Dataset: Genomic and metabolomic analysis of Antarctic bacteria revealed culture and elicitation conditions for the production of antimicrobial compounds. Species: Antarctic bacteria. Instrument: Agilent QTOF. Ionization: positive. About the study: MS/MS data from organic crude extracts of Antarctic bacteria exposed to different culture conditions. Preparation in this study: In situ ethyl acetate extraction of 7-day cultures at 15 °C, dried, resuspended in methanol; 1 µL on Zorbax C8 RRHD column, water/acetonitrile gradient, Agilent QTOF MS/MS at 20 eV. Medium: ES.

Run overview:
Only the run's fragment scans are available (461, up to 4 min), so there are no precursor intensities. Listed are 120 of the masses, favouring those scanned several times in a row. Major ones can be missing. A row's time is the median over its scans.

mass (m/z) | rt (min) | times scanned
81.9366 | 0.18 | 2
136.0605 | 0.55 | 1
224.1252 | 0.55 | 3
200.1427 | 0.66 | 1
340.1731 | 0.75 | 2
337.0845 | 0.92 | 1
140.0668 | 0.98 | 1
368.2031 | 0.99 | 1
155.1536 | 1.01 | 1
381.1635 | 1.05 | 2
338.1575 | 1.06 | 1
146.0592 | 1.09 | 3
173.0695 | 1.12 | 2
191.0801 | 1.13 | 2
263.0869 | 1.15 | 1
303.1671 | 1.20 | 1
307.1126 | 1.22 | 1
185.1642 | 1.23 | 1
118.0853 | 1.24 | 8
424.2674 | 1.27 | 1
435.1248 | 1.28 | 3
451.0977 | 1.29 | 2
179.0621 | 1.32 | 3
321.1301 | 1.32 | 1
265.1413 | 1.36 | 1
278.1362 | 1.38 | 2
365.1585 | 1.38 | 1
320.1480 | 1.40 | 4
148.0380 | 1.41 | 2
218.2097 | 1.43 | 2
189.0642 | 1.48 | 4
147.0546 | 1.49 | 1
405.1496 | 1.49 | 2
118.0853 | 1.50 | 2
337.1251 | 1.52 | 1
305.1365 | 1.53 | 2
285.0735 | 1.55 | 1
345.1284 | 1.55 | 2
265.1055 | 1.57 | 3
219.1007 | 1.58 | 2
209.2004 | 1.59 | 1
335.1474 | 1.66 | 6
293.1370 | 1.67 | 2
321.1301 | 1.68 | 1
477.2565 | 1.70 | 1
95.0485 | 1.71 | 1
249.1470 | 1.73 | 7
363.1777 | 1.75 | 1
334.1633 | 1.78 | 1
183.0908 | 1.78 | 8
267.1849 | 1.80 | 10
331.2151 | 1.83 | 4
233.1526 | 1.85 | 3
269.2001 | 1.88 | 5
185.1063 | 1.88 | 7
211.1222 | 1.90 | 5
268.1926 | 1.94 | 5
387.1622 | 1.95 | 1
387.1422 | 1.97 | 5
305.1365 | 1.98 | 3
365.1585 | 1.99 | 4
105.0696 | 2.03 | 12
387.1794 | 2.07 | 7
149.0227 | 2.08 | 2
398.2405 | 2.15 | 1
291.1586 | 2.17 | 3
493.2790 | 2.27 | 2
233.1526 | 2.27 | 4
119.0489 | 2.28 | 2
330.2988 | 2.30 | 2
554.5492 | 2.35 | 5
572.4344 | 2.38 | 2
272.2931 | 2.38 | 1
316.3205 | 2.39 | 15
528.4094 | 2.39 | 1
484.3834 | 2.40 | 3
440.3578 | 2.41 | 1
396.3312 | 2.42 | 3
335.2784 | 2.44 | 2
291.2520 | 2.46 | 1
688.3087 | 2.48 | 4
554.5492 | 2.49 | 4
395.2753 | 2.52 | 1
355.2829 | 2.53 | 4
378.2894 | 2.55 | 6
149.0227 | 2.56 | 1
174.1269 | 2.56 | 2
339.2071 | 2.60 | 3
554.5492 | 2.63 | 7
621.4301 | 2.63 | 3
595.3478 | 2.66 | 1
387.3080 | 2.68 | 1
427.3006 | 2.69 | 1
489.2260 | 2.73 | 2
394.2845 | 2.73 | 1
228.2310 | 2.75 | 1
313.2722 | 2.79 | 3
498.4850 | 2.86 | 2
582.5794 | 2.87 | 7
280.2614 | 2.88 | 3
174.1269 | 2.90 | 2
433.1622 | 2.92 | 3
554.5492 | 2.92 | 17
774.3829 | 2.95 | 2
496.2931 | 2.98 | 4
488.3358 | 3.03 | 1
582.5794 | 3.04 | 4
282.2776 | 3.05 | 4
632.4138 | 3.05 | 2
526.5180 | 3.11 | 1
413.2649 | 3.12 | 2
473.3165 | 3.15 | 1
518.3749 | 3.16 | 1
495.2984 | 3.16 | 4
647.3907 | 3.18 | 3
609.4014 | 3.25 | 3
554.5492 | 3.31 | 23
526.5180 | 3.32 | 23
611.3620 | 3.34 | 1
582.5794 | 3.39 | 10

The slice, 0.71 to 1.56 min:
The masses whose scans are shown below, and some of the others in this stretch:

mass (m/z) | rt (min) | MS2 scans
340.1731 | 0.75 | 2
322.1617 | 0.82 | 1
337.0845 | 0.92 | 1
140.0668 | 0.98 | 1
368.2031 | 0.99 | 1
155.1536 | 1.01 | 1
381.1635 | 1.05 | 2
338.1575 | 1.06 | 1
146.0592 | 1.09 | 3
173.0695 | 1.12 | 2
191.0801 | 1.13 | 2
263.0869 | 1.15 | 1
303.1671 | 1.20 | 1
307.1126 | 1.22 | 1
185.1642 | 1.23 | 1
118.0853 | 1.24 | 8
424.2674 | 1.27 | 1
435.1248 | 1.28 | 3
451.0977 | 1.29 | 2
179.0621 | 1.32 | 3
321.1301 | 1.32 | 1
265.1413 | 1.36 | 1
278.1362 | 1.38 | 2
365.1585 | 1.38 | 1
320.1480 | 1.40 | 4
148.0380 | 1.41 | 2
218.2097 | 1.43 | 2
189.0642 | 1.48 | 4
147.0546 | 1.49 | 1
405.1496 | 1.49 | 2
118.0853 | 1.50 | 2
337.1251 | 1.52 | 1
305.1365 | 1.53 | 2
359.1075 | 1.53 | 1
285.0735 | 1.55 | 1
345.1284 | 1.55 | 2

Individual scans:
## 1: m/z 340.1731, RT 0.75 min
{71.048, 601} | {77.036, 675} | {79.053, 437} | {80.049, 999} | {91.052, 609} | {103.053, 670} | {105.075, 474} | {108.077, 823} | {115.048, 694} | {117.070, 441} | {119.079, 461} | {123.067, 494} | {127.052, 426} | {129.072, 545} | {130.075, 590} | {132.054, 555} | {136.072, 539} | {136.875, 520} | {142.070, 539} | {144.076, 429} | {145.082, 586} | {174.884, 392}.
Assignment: Ion formula probably C17H26NO6+. This ion alone may not settle the call. Some main peaks are unassigned, so the spectrum may be mixed.

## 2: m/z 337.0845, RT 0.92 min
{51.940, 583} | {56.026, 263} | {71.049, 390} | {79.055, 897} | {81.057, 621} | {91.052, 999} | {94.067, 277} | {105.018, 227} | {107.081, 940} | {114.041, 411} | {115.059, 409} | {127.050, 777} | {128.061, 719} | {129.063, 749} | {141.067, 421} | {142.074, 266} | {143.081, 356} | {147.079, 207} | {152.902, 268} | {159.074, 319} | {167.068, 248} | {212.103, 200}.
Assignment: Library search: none. No confident formula. By mass alone: 105.018 C3H5O4+, 79.055 C6H7+.

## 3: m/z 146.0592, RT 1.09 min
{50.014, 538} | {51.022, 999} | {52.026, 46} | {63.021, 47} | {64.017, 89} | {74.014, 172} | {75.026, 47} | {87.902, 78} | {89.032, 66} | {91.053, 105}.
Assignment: The ion is C9H8NO+.
Peak formulas, by exact mass:
- 91.053 C7H7+
- 64.017 C4H2N+
- 51.022 C4H3+

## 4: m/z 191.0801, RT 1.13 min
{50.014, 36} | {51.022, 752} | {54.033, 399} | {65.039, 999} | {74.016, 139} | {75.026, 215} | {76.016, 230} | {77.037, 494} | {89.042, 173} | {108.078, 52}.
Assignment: Ion C10H11N2O2+, likely [M+H]+ of C10H10N2O2; structure open.
Peak formulas, by exact mass:
- 65.039 C5H5+
- 54.033 C3H4N+
- 51.022 C4H3+

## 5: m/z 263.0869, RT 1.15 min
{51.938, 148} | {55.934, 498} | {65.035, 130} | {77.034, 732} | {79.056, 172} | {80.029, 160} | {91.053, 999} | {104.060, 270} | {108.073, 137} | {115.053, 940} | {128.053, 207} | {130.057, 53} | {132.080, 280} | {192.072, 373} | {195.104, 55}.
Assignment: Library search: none. Ranked ion formulas (unconfirmed): C9H15N2O7+, score 0.38; C10H19N2O2S2+, score 0.23.

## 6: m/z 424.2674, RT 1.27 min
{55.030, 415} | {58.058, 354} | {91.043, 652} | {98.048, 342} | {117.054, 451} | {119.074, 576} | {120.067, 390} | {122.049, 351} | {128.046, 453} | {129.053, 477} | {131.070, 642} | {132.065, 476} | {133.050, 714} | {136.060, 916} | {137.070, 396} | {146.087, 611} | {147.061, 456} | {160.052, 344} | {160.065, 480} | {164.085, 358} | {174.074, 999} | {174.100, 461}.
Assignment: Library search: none. No confident formula. By mass alone: 132.065 C5H10NO3+, 117.054 C5H9O3+, 55.030 C2H3N2+.

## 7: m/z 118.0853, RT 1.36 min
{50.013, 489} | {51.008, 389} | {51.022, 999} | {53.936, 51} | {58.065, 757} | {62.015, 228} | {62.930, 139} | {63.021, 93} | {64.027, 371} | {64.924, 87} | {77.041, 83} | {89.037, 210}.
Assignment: The ion is C5H12NO2+. A better scan would help confirm this.

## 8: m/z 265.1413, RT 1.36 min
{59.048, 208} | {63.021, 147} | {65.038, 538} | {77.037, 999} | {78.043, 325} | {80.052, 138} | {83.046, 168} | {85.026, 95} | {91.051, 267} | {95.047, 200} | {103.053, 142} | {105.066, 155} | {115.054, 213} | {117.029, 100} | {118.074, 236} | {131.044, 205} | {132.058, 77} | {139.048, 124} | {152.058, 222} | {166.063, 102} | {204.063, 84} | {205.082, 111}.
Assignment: Ion C15H21O4+, likely [M+H]+ of C15H20O4; structure open. A better scan would help confirm this.
Peak formulas, by exact mass:
- 115.054 C9H7+
- 103.053 C8H7+
- 77.037 C6H5+
- 65.038 C5H5+
- 63.021 C5H3+
- 59.048 C3H7O+

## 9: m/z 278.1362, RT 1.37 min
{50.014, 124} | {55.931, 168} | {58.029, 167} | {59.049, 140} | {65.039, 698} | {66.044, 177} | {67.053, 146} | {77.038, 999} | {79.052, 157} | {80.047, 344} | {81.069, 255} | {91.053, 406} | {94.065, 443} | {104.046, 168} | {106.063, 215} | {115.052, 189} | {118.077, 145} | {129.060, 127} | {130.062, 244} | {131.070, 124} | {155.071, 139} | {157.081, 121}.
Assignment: Ion formula probably C15H20NO4+.
Peak formulas, by exact mass:
- 155.071 C8H11O3+
- 131.070 C6H11O3+
- 115.052 C9H7+
- 94.065 C6H8N+
- 91.053 C7H7+
- 81.069 C6H9+
- 77.038 C6H5+
- 67.053 C5H7+
- 65.039 C5H5+
- 59.049 C3H7O+
- 58.029 C2H4NO+

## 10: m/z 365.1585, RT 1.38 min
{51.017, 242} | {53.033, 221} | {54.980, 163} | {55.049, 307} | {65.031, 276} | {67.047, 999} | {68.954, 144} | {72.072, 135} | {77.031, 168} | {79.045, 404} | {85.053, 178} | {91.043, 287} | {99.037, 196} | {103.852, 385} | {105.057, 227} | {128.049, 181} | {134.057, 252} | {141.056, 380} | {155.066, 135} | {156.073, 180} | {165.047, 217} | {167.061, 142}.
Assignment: Ion formula probably C19H25O7+. A better scan would help confirm this. Some main peaks are unassigned, so the spectrum may be mixed.

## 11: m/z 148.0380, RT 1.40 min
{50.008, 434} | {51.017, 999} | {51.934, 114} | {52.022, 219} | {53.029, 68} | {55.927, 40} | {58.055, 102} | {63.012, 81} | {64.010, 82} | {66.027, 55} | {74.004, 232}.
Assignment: Ion formula probably C8H6NO2+. Some main peaks are unassigned, so the spectrum may be mixed.

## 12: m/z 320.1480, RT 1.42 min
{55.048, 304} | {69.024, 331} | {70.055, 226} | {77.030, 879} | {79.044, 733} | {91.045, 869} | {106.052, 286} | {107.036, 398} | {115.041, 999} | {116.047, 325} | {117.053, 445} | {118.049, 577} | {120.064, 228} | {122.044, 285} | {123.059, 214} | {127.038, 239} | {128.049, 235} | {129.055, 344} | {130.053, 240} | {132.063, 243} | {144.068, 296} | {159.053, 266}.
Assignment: Ion formula probably C17H22NO5+. Some main peaks are unassigned, so the spectrum may be mixed.

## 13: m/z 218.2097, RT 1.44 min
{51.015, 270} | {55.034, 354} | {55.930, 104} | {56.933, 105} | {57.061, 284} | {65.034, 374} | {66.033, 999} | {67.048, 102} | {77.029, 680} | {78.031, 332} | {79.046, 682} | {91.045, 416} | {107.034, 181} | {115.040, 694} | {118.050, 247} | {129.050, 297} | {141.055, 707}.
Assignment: Ion formula probably C12H28NO2+. A better scan would help confirm this. Some main peaks are unassigned, so the spectrum may be mixed.

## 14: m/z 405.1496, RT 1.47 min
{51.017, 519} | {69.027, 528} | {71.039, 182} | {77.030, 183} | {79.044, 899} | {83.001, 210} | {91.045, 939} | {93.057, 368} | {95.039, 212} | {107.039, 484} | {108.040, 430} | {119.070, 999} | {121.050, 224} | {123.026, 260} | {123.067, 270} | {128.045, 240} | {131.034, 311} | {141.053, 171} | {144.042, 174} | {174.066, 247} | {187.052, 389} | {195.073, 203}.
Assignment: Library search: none. No confident formula. By mass alone: 119.070 C5H11O3+.

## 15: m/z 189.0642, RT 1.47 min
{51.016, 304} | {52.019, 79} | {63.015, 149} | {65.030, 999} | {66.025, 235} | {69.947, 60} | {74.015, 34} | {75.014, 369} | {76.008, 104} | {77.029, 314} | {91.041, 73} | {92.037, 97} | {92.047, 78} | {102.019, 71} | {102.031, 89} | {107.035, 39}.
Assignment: The ion is C10H9N2O2+. A better scan would help confirm this. Some main peaks are unassigned, so the spectrum may be mixed.

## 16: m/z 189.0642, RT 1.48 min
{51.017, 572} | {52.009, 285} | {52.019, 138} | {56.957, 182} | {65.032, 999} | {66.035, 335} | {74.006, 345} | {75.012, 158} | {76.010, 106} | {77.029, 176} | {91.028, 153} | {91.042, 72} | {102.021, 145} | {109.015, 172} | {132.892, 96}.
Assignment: The ion is C10H9N2O2+. A better scan would help confirm this. Some main peaks are unassigned, so the spectrum may be mixed.

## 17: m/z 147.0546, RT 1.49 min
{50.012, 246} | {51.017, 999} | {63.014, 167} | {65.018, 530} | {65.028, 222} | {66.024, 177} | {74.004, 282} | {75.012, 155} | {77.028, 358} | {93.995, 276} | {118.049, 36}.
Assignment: Ion formula probably C8H7N2O+. A better scan would help confirm this. Some main peaks are unassigned, so the spectrum may be mixed.

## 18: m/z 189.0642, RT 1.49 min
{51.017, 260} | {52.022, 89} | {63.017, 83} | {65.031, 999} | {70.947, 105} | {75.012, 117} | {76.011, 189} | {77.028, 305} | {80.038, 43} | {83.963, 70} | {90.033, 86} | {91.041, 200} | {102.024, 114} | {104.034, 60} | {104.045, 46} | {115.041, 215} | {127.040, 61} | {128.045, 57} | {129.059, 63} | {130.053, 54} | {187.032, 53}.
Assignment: The ion is C10H9N2O2+. A better scan would help confirm this. Some main peaks are unassigned, so the spectrum may be mixed.

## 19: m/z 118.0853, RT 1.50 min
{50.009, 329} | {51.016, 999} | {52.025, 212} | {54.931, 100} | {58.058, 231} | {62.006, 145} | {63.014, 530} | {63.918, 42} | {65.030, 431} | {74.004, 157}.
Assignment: The ion is C5H12NO2+. A better scan would help confirm this. Some main peaks are unassigned, so the spectrum may be mixed.

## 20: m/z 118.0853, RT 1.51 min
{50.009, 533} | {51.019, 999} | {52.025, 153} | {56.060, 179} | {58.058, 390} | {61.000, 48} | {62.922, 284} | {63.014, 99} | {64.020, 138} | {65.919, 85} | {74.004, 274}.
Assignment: The ion is C5H12NO2+. A better scan would help confirm this. Some main peaks are unassigned, so the spectrum may be mixed.

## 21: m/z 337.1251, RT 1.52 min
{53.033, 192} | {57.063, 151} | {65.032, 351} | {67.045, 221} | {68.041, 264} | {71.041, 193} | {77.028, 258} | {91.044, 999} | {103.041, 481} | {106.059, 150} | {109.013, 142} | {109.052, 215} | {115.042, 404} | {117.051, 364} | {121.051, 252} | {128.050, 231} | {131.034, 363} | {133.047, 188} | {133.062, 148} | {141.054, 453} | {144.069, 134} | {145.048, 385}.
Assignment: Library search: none. No confident formula. By mass alone: 128.050 C9H6N+.

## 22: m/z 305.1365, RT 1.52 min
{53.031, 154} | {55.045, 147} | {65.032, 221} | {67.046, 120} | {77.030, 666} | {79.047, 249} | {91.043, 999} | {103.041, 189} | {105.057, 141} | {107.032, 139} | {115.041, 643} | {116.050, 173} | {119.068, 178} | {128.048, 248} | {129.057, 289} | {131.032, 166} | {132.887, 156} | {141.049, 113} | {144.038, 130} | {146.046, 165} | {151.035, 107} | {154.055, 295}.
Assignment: Ion formula probably C17H21O5+. A better scan would help confirm this. Some main peaks are unassigned, so the spectrum may be mixed.

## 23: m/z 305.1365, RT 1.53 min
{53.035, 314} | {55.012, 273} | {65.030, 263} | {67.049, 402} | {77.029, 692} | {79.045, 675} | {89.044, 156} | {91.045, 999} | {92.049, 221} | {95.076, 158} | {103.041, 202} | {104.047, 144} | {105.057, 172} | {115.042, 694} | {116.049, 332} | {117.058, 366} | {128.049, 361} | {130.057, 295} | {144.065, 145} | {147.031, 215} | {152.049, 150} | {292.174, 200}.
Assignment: Ion formula probably C17H21O5+. A better scan would help confirm this. Some main peaks are unassigned, so the spectrum may be mixed.

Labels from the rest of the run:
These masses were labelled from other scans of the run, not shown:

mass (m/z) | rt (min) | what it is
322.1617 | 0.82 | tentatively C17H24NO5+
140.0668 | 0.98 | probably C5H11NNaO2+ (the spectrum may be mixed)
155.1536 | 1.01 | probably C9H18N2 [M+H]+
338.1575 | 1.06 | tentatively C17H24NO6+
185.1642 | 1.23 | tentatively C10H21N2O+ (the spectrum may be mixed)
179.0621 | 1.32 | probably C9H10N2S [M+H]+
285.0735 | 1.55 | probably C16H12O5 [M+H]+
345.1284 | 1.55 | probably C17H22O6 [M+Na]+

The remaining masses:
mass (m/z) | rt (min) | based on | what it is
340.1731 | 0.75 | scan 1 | tentatively C17H26NO6+ (the spectrum may be mixed)
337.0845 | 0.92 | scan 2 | unknown
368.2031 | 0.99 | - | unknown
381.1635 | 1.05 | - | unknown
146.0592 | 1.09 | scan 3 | C9H8NO+
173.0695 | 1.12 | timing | probably [M+H-H2O]+ of the molecule that gives 191.0801 (C10H10N2O2)
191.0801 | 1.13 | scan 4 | probably C10H10N2O2 [M+H]+
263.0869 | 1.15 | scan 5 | unknown
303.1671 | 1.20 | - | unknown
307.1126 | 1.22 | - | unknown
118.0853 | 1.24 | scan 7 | probably C5H12NO2+
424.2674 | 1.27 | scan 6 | unknown
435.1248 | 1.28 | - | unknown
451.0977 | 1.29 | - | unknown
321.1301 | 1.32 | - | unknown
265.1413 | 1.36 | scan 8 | probably C15H20O4 [M+H]+
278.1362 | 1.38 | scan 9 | tentatively C15H20NO4+
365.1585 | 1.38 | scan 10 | tentatively C19H25O7+ (the spectrum may be mixed)
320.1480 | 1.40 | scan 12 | tentatively C17H22NO5+ (the spectrum may be mixed)
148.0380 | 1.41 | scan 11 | tentatively C8H6NO2+ (the spectrum may be mixed)
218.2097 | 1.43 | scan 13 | tentatively C12H28NO2+ (the spectrum may be mixed)
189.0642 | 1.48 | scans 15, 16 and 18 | probably C10H9N2O2+ (the spectrum may be mixed)
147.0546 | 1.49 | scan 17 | tentatively C8H7N2O+ (the spectrum may be mixed)
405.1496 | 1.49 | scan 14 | unknown
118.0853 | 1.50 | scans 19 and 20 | probably C5H12NO2+ (the spectrum may be mixed)
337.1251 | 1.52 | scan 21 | unknown
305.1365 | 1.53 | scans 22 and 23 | tentatively C17H21O5+ (the spectrum may be mixed)
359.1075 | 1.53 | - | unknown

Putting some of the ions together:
- At 1.13 min, 2 masses probably come from one molecule, C10H10N2O2: 191.0801 [M+H]+ and 173.0695 [M+H-H2O]+.